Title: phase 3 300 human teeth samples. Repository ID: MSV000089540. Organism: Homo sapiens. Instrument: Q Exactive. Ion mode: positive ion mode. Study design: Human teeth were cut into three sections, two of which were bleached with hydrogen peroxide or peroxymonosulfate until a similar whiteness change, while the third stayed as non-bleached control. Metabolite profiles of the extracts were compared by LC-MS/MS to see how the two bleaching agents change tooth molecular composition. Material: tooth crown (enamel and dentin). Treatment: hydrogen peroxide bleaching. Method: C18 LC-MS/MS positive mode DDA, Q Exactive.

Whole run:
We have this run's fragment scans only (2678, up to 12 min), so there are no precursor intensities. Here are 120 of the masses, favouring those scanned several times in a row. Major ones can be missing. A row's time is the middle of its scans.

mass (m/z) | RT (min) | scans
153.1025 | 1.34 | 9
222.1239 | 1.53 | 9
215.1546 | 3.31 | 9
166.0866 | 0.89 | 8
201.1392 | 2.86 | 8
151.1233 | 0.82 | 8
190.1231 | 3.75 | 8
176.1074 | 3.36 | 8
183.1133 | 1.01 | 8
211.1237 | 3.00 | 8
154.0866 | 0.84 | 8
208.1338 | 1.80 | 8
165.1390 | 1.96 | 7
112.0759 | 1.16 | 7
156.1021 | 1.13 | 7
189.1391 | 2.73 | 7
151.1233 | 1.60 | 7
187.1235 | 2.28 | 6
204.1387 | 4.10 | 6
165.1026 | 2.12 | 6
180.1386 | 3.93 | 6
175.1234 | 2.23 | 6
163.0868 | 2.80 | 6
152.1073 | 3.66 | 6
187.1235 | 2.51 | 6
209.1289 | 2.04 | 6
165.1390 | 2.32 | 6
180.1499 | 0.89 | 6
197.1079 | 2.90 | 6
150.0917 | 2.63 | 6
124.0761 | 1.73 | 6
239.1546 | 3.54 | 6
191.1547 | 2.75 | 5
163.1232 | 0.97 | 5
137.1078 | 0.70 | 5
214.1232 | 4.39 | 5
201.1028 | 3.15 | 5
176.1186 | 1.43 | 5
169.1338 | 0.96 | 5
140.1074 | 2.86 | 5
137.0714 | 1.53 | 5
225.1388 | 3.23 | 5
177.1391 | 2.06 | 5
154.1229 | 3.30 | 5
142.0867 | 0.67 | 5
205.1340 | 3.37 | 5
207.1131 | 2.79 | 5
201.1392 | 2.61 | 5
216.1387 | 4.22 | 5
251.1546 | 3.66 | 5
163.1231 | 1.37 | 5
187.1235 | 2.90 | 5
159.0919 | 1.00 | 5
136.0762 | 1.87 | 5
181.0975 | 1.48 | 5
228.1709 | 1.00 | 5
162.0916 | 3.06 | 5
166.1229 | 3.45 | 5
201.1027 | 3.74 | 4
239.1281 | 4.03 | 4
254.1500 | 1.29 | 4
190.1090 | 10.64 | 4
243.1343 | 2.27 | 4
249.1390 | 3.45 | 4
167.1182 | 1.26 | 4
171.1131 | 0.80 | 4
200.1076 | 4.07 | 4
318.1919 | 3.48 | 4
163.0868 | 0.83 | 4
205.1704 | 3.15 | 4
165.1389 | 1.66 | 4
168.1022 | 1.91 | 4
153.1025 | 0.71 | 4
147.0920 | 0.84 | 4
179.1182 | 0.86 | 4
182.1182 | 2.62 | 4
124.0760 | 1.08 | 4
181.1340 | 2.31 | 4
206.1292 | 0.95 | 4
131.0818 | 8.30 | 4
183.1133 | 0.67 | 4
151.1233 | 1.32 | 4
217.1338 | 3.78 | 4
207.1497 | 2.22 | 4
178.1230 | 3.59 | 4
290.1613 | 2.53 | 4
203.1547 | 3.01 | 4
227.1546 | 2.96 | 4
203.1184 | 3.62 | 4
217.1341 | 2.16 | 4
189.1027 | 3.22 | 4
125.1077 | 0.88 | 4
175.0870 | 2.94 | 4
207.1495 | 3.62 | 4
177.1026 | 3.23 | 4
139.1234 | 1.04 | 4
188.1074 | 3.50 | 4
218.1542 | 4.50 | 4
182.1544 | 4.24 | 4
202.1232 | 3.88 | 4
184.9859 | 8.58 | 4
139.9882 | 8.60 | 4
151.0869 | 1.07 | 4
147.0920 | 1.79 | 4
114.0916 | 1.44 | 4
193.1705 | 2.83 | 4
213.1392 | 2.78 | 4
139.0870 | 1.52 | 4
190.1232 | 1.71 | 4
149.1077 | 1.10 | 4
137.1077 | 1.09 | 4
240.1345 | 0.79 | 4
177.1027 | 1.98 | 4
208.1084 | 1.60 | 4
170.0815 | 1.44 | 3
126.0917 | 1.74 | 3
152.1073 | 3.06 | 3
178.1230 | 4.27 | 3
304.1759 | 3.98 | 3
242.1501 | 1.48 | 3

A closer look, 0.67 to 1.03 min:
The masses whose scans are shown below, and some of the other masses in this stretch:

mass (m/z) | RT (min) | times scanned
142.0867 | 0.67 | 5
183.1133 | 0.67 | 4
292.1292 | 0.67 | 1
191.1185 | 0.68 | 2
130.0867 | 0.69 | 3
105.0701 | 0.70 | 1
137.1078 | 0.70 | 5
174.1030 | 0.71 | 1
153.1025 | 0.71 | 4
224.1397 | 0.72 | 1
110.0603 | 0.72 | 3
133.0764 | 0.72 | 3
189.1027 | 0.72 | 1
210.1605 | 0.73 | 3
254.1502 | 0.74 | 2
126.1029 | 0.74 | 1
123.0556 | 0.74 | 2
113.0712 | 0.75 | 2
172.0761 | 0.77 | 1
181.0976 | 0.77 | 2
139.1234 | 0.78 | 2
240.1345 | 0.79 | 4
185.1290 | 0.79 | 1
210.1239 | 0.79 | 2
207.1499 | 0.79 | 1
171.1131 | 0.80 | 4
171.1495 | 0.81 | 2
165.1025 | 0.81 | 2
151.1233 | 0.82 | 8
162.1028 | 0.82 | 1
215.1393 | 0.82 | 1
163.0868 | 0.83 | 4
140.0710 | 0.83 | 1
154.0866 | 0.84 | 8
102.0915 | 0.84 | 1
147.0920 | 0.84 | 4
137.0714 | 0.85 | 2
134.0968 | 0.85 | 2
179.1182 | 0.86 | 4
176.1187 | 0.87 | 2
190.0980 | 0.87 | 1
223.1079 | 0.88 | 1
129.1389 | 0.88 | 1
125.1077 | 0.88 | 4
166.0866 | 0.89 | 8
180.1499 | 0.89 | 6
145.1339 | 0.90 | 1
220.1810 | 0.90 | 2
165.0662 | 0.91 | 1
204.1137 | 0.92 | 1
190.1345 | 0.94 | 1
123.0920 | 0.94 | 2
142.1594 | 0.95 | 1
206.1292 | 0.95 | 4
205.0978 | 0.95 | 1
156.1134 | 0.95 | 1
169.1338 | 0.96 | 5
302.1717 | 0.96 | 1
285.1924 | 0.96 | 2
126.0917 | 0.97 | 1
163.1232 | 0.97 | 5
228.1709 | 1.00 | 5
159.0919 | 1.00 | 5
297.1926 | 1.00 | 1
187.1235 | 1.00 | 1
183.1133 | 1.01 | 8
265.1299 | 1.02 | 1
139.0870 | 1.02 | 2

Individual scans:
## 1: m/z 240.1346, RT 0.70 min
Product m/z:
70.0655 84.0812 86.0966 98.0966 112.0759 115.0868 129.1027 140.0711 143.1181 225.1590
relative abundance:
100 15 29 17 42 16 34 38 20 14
Ion C11H18N3O3+, likely [M+H]+ of C11H17N3O3; structure open. A better scan would help confirm this. (p = 0.71).
Peaks:
- 143.1181: C7H15N2O+ (C4H3NO2 lost)
- 140.0711: C7H10NO2+
- 129.1027: C6H13N2O+
- 115.0868: C5H11N2O+
- 112.0759: C6H10NO+
- 98.0966: C6H12N+
- 86.0966: C5H12N+
- 84.0812: C5H10N+
- 70.0655: C4H8N+
Structure candidates for C11H17N3O3 [M+H]+, most likely first:
- O=C1CCC(C(=O)NCC(=O)N2CCCC2)N1: 0.19
- none of these: 0.81

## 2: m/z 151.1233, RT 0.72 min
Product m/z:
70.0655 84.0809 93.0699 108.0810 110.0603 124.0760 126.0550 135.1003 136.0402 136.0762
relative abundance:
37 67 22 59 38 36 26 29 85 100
Tentative composition C9H15N2+. A better scan would help confirm this. Some main peaks are unassigned, so the spectrum may be mixed.

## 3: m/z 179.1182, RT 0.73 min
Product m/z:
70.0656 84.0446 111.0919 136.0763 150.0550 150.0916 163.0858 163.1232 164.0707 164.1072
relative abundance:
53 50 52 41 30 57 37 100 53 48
Tentative composition C10H15N2O+. May be an in-source fragment. (p = 0.76).
Peaks:
- 150.0916: C9H12NO+ (CH3N lost)
- 136.0763: C8H10NO+ (C2H5N lost)
- 111.0919: C6H11N2+ (C4H4O lost)
- 84.0446: C4H6NO+ (C6H9N lost)
- 70.0656: C4H8N+

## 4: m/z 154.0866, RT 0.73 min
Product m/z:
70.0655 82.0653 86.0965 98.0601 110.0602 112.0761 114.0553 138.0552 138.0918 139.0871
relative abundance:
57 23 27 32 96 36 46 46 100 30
Tentative composition C8H12NO2+. (p = 0.89).
Peaks:
- 138.0552: C7H8NO2+ (CH4 lost)
- 114.0553: C5H8NO2+ (C3H4 lost)
- 112.0761: C6H10NO+ (C2H2O lost)
- 110.0602: C6H8NO+ (C2H4O lost)
- 98.0601: C5H8NO+ (C3H4O lost)
- 82.0653: C5H8N+ (C3H4O2 lost)
- 70.0655: C4H8N+ (C4H4O2 lost)

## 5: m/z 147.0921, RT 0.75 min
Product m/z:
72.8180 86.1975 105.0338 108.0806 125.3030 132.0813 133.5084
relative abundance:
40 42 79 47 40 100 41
Tentative composition C9H11N2+. A better scan would help confirm this. Some main peaks are unassigned, so the spectrum may be mixed.

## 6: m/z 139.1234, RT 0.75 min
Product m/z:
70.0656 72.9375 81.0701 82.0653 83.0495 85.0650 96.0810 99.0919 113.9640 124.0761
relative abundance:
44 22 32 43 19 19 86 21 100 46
Tentative composition C8H15N2+. A better scan would help confirm this. Some main peaks are unassigned, so the spectrum may be mixed.

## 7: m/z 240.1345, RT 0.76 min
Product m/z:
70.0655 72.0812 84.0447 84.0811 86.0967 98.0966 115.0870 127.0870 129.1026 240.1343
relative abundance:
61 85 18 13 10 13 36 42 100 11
Ion C11H18N3O3+, likely [M+H]+ of C11H17N3O3; structure open. (p = 0.75).
Peaks:
- 240.1343: C11H18N3O3+ (precursor)
- 129.1026: C6H13N2O+
- 127.0870: C6H11N2O+
- 115.0870: C5H11N2O+
- 98.0966: C6H12N+
- 86.0967: C5H12N+
- 84.0811: C5H10N+
- 84.0447: C4H6NO+
- 72.0812: C4H10N+
- 70.0655: C4H8N+
Structure candidates for C11H17N3O3 [M+H]+, most likely first:
- O=C1CCC(C(=O)NCC(=O)N2CCCC2)N1: 0.21
- none of these: 0.79

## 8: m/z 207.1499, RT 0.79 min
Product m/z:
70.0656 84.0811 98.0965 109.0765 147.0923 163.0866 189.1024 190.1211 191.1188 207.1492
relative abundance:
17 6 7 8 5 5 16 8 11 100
Tentative composition C12H19N2O+. (p = 0.64).
Peaks:
- 207.1492: C12H19N2O+ (precursor)
- 191.1188: C11H15N2O+ (CH4 lost)
- 163.0866: C9H11N2O+ (C3H8 lost)
- 147.0923: C9H11N2+ (C3H8O lost)
- 109.0765: C6H9N2+ (C6H10O lost)
- 98.0965: C6H12N+
- 84.0811: C5H10N+
- 70.0656: C4H8N+

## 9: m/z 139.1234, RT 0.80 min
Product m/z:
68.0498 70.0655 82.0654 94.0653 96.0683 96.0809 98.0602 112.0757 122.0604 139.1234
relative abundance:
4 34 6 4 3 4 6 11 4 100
Tentative composition C8H15N2+. (p = 0.77).
Peaks:
- 139.1234: C8H15N2+ (precursor)
- 96.0809: C6H10N+ (C2H5N lost)
- 94.0653: C6H8N+ (C2H7N lost)
- 82.0654: C5H8N+ (C3H7N lost)
- 70.0655: C4H8N+ (C4H7N lost)
- 68.0498: C4H6N+ (C4H9N lost)

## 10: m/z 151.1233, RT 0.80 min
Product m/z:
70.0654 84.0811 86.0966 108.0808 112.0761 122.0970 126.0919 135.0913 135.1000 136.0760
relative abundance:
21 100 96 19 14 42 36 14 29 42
The ion is C9H15N2+. (p = 0.97).
Peaks:
- 135.0913: C8H11N2+ (CH4 lost)
- 122.0970: C8H12N+ (CH3N lost)
- 108.0808: C7H10N+ (C2H5N lost)
- 86.0966: C5H12N+ (C4H3N lost)
- 84.0811: C5H10N+ (C4H5N lost)
- 70.0654: C4H8N+ (C5H7N lost)

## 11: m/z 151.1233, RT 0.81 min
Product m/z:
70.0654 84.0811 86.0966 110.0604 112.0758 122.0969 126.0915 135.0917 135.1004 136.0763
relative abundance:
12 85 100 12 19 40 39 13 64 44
The ion is C9H15N2+. (p = 0.97).
Peaks:
- 135.0917: C8H11N2+ (CH4 lost)
- 122.0969: C8H12N+ (CH3N lost)
- 86.0966: C5H12N+ (C4H3N lost)
- 84.0811: C5H10N+ (C4H5N lost)
- 70.0654: C4H8N+ (C5H7N lost)

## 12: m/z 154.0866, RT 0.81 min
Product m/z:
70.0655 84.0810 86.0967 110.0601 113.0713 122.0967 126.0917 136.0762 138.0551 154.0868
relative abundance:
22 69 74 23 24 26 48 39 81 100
The ion is C8H12NO2+. (p = 1.00).
Peaks:
- 154.0868: C8H12NO2+ (precursor)
- 138.0551: C7H8NO2+ (CH4 lost)
- 136.0762: C8H10NO+ (H2O lost)
- 126.0917: C7H12NO+ (CO lost)
- 110.0601: C6H8NO+ (C2H4O lost)
- 84.0810: C5H10N+ (C3H2O2 lost)
- 70.0655: C4H8N+ (C4H4O2 lost)

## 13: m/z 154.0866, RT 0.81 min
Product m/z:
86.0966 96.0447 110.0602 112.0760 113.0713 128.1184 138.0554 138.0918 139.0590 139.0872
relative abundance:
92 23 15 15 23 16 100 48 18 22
The ion is C8H12NO2+. (p = 0.95).
Peaks:
- 138.0554: C7H8NO2+ (CH4 lost)
- 112.0760: C6H10NO+ (C2H2O lost)
- 110.0602: C6H8NO+ (C2H4O lost)
- 96.0447: C5H6NO+ (C3H6O lost)

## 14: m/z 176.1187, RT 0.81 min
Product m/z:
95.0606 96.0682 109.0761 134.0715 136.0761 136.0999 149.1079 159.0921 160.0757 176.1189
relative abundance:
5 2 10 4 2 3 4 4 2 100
The ion is C10H14N3+. (p = 0.99).
Peaks:
- 176.1189: C10H14N3+ (precursor)
- 159.0921: C10H11N2+ (NH3 lost)
- 149.1079: C9H13N2+ (HCN lost)
- 136.0999: C8H12N2+•
- 134.0715: C7H8N3+ (C3H6 lost)
- 109.0761: C6H9N2+ (C4H5N lost)
- 95.0606: C5H7N2+ (C5H7N lost)
Structure candidates for C10H13N3 [M+H]+, most likely first:
- Simpinicline, C(=CC1CCNC1)c1cncnc1: 0.11
- none of these: 0.89

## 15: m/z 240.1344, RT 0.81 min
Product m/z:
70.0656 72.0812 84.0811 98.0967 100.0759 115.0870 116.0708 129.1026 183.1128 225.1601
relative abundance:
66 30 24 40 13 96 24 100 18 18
Tentative composition C11H18N3O3+. This ion alone may not settle the call. (p = 0.87).
Peaks:
- 183.1128: C9H15N2O2+ (C2H3NO lost)
- 129.1026: C6H13N2O+
- 116.0708: C5H10NO2+
- 115.0870: C5H11N2O+
- 100.0759: C5H10NO+
- 98.0967: C6H12N+
- 84.0811: C5H10N+
- 72.0812: C4H10N+
- 70.0656: C4H8N+

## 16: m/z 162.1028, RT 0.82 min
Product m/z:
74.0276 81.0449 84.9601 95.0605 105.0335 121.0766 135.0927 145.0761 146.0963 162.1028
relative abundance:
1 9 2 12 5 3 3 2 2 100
The ion is C9H12N3+. (p = 0.97).
Peaks:
- 162.1028: C9H12N3+ (precursor)
- 145.0761: C9H9N2+ (NH3 lost)
- 135.0927: C8H11N2+ (HCN lost)
- 121.0766: C7H9N2+ (C2H3N lost)
- 95.0605: C5H7N2+ (C4H5N lost)
- 81.0449: C4H5N2+ (C5H7N lost)

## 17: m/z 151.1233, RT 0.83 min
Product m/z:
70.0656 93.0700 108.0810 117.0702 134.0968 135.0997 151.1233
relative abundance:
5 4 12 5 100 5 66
The ion is C9H15N2+. (p = 1.00).
Peaks:
- 151.1233: C9H15N2+ (precursor)
- 134.0968: C9H12N+ (NH3 lost)
- 108.0810: C7H10N+ (C2H5N lost)
- 70.0656: C4H8N+ (C5H7N lost)

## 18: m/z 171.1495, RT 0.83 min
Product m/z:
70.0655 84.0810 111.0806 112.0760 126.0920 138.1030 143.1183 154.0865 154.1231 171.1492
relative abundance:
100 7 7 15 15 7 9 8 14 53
Ion C9H19N2O+, likely [M+H]+ of C9H18N2O; structure open. (p = 0.78). Likely class: Carboxylic acids and derivatives.
Peaks:
- 171.1492: C9H19N2O+ (precursor)
- 154.1231: C9H16NO+ (NH3 lost)
- 143.1183: C7H15N2O+ (C2H4 lost)
- 126.0920: C7H12NO+ (C2H7N lost)
- 112.0760: C6H10NO+ (C3H9N lost)
- 111.0806: C7H11O+ (C2H8N2 lost)
- 84.0810: C5H10N+ (C4H9NO lost)
- 70.0655: C4H8N+

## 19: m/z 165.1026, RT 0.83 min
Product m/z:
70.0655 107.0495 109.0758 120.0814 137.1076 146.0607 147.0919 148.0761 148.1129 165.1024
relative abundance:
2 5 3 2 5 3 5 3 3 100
The ion is C9H13N2O+. May be an in-source fragment. (p = 0.96).
Peaks:
- 165.1024: C9H13N2O+ (precursor)
- 148.0761: C9H10NO+ (NH3 lost)
- 147.0919: C9H11N2+ (H2O lost)
- 137.1076: C8H13N2+ (CO lost)
- 120.0814: C8H10N+ (CH3NO lost)
- 109.0758: C6H9N2+ (C3H4O lost)
- 107.0495: C7H7O+ (C2H6N2 lost)
- 70.0655: C4H8N+ (C5H5NO lost)

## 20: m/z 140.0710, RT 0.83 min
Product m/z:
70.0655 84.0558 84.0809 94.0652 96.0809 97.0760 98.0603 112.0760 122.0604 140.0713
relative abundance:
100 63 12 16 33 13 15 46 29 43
The ion is C7H10NO2+. (p = 0.99).
Peaks:
- 140.0713: C7H10NO2+ (precursor)
- 122.0604: C7H8NO+ (H2O lost)
- 112.0760: C6H10NO+ (CO lost)
- 98.0603: C5H8NO+ (C2H2O lost)
- 96.0809: C6H10N+ (CO2 lost)
- 94.0652: C6H8N+ (CH2O2 lost)
- 84.0809: C5H10N+ (C2O2 lost)
- 70.0655: C4H8N+ (C3H2O2 lost)

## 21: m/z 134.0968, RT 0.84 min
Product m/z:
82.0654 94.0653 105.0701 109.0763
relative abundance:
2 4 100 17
The ion is C9H12N+. May be an in-source fragment. (p = 0.96).
Peaks:
- 105.0701: C8H9+ (CH3N lost)
- 94.0653: C6H8N+ (C3H4 lost)

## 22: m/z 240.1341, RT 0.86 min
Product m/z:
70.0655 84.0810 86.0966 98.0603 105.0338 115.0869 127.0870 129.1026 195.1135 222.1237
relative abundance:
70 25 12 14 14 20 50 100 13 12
Ion C11H18N3O3+, likely [M+H]+ of C11H17N3O3; structure open. (p = 0.74).
Peaks:
- 222.1237: C11H16N3O2+ (H2O lost)
- 195.1135: C10H15N2O2+ (CH3NO lost)
- 129.1026: C6H13N2O+
- 127.0870: C6H11N2O+
- 115.0869: C5H11N2O+
- 105.0338: C7H5O+
- 98.0603: C5H8NO+
- 86.0966: C5H12N+
- 84.0810: C5H10N+
- 70.0655: C4H8N+
Structure candidates for C11H17N3O3 [M+H]+, most likely first:
- O=C1CCC(C(=O)NCC(=O)N2CCCC2)N1: 0.20
- none of these: 0.80

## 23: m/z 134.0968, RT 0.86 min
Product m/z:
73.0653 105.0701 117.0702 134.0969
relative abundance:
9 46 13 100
The ion is C9H12N+. (p = 1.00).
Peaks:
- 134.0969: C9H12N+ (precursor)
- 117.0702: C9H9+ (NH3 lost)
- 105.0701: C8H9+ (CH3N lost)

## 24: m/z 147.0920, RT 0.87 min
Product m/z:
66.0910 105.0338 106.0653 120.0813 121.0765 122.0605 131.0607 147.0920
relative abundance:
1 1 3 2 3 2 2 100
The ion is C9H11N2+. (p = 0.95).
Peaks:
- 147.0920: C9H11N2+ (precursor)
- 131.0607: C8H7N2+ (CH4 lost)
- 121.0765: C7H9N2+ (C2H2 lost)
- 120.0813: C8H10N+ (HCN lost)
- 106.0653: C7H8N+ (C2H3N lost)

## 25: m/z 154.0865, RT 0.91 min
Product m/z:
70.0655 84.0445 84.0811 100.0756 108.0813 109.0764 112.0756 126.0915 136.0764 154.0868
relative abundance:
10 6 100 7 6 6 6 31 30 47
The ion is C8H12NO2+. (p = 1.00).
Peaks:
- 154.0868: C8H12NO2+ (precursor)
- 136.0764: C8H10NO+ (H2O lost)
- 126.0915: C7H12NO+ (CO lost)
- 112.0756: C6H10NO+ (C2H2O lost)
- 108.0813: C7H10N+ (CH2O2 lost)
- 100.0756: C5H10NO+ (C3H2O lost)
- 84.0811: C5H10N+ (C3H2O2 lost)
- 84.0445: C4H6NO+ (C4H6O lost)
- 70.0655: C4H8N+ (C4H4O2 lost)

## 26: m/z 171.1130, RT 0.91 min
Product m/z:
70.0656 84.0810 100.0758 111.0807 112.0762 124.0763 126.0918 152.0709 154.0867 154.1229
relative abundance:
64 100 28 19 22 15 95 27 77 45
The ion is C8H15N2O2+. (p = 1.00).
Peaks:
- 154.0867: C8H12NO2+ (NH3 lost)
- 126.0918: C7H12NO+ (CH3NO lost)
- 124.0763: C7H10NO+ (CH5NO lost)
- 112.0762: C6H10NO+ (C2H5NO lost)
- 111.0807: C7H11O+ (CH4N2O lost)
- 100.0758: C5H10NO+ (C3H5NO lost)
- 84.0810: C5H10N+ (C3H5NO2 lost)
- 70.0656: C4H8N+

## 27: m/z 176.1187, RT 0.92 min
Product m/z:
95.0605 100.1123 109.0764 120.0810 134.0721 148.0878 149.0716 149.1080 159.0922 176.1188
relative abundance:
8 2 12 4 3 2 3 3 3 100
The ion is C10H14N3+. (p = 0.98).
Peaks:
- 176.1188: C10H14N3+ (precursor)
- 159.0922: C10H11N2+ (NH3 lost)
- 149.1080: C9H13N2+ (HCN lost)
- 148.0878: C8H10N3+ (C2H4 lost)
- 134.0721: C7H8N3+ (C3H6 lost)
- 120.0810: C8H10N+ (C2H4N2 lost)
- 109.0764: C6H9N2+ (C4H5N lost)
- 95.0605: C5H7N2+ (C5H7N lost)

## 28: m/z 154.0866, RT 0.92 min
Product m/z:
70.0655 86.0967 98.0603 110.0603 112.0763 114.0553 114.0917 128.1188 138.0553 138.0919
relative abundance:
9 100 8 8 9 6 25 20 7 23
The ion is C8H12NO2+. (p = 0.96).
Peaks:
- 138.0553: C7H8NO2+ (CH4 lost)
- 114.0553: C5H8NO2+ (C3H4 lost)
- 112.0763: C6H10NO+ (C2H2O lost)
- 110.0603: C6H8NO+ (C2H4O lost)
- 98.0603: C5H8NO+ (C3H4O lost)
- 70.0655: C4H8N+ (C4H4O2 lost)

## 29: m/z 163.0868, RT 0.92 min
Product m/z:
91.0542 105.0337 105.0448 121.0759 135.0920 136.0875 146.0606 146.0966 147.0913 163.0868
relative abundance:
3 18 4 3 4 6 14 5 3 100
The ion is C9H11N2O+. (p = 1.00).
Peaks:
- 163.0868: C9H11N2O+ (precursor)
- 146.0606: C9H8NO+ (NH3 lost)
- 135.0920: C8H11N2+ (CO lost)
- 121.0759: C7H9N2+ (C2H2O lost)
- 105.0448: C6H5N2+ (C3H6O lost)
- 105.0337: C7H5O+ (C2H6N2 lost)
- 91.0542: C7H7+ (C2H4N2O lost)
Structure candidates for C9H10N2O [M+H]+, most likely first:
- Phenidone, O=C1CCN(c2ccccc2)N1: 0.11
- none of these: 0.89

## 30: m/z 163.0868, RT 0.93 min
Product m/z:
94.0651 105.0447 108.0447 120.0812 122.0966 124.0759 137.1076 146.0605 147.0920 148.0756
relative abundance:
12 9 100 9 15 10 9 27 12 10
The ion is C9H11N2O+. (p = 0.95).
Peaks:
- 146.0605: C9H8NO+ (NH3 lost)
- 124.0759: C7H10NO+ (C2HN lost)
- 120.0812: C8H10N+ (HNCO lost)
- 108.0447: C6H6NO+ (C3H5N lost)
- 105.0447: C6H5N2+ (C3H6O lost)
- 94.0651: C6H8N+ (C3H3NO lost)

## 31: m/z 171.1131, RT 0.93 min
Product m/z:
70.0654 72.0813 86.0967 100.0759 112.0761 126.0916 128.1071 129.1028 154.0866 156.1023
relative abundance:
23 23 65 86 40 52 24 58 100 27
The ion is C8H15N2O2+. (p = 1.00).
Peaks:
- 154.0866: C8H12NO2+ (NH3 lost)
- 129.1028: C6H13N2O+ (C2H2O lost)
- 128.1071: C7H14NO+ (HNCO lost)
- 126.0916: C7H12NO+ (CH3NO lost)
- 112.0761: C6H10NO+ (C2H5NO lost)
- 100.0759: C5H10NO+ (C3H5NO lost)
- 86.0967: C5H12N+ (C3H3NO2 lost)
- 72.0813: C4H10N+ (C4H5NO2 lost)
- 70.0654: C4H8N+

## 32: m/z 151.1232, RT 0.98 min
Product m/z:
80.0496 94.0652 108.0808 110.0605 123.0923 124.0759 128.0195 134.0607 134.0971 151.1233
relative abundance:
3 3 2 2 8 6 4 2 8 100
The ion is C9H15N2+. (p = 0.97).
Peaks:
- 151.1233: C9H15N2+ (precursor)
- 134.0971: C9H12N+ (NH3 lost)
- 123.0923: C7H11N2+ (C2H4 lost)
- 108.0808: C7H10N+ (C2H5N lost)
- 94.0652: C6H8N+ (C3H7N lost)
- 80.0496: C5H6N+ (C4H9N lost)

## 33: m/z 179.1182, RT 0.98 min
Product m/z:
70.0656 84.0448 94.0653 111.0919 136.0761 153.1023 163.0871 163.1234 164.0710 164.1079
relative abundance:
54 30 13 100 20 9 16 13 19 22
The ion is C10H15N2O+. (p = 0.94).
Peaks:
- 163.0871: C9H11N2O+ (CH4 lost)
- 153.1023: C8H13N2O+ (C2H2 lost)
- 136.0761: C8H10NO+ (C2H5N lost)
- 111.0919: C6H11N2+ (C4H4O lost)
- 94.0653: C6H8N+ (C4H7NO lost)
- 84.0448: C4H6NO+ (C6H9N lost)
- 70.0656: C4H8N+

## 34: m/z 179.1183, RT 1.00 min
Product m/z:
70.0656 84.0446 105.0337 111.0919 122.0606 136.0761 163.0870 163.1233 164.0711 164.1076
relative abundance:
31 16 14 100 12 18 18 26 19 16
The ion is C10H15N2O+. (p = 0.94).
Peaks:
- 163.0870: C9H11N2O+ (CH4 lost)
- 136.0761: C8H10NO+ (C2H5N lost)
- 122.0606: C7H8NO+ (C3H7N lost)
- 111.0919: C6H11N2+ (C4H4O lost)
- 105.0337: C7H5O+ (C3H10N2 lost)
- 84.0446: C4H6NO+ (C6H9N lost)
- 70.0656: C4H8N+

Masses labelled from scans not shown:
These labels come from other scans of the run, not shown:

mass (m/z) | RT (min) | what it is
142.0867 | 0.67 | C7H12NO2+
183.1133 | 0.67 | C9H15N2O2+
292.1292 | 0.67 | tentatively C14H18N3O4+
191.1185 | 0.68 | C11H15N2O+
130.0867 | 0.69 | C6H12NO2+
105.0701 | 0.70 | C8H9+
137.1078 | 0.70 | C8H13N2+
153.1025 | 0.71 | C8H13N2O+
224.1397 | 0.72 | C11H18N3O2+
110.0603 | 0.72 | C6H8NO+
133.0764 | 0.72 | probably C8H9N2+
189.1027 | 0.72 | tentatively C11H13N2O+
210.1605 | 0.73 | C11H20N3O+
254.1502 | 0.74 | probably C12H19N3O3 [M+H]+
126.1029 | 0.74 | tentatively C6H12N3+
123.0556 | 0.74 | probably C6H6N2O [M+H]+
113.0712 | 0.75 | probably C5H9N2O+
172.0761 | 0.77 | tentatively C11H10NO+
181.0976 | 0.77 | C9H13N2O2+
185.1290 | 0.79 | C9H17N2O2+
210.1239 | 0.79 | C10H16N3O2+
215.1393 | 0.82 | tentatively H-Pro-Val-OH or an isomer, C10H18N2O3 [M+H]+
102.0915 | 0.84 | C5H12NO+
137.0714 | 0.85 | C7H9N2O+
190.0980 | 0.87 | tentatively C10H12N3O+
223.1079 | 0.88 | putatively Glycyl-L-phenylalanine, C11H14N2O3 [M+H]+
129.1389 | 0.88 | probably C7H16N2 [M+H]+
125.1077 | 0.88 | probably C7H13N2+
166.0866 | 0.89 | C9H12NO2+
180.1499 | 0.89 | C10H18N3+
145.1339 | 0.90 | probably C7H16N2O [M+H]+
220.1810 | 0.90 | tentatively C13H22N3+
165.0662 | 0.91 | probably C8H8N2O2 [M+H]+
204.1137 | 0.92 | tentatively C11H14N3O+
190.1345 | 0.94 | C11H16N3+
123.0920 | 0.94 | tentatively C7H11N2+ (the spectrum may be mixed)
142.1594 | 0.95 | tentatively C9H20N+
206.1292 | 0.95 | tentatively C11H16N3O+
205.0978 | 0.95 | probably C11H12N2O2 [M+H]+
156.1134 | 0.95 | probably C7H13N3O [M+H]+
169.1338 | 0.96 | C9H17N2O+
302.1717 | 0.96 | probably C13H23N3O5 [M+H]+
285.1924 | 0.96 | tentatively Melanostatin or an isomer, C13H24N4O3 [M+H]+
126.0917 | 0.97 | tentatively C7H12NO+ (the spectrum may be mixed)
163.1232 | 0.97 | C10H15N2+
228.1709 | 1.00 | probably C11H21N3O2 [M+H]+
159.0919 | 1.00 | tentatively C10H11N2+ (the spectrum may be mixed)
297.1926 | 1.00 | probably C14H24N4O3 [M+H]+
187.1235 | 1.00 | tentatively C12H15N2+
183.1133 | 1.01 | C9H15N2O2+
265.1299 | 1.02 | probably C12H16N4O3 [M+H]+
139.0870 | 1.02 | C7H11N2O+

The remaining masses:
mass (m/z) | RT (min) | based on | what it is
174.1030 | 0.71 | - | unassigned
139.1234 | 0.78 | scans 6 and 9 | tentatively C8H15N2+ (the spectrum may be mixed)
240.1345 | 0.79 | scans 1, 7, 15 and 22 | probably C11H17N3O3 [M+H]+
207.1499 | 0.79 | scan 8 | tentatively C12H19N2O+
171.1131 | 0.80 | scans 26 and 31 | C8H15N2O2+
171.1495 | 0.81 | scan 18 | probably C9H18N2O [M+H]+
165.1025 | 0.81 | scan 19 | C9H13N2O+
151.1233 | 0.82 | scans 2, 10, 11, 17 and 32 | tentatively C9H15N2+ (the spectrum may be mixed)
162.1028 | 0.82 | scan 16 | C9H12N3+
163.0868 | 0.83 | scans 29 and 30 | C9H11N2O+
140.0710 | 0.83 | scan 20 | C7H10NO2+
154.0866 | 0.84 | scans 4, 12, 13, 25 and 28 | tentatively C8H12NO2+
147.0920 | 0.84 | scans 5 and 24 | tentatively C9H11N2+ (the spectrum may be mixed)
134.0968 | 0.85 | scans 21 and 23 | C9H12N+
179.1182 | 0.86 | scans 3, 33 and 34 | tentatively C10H15N2O+
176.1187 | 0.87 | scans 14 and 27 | C10H14N3+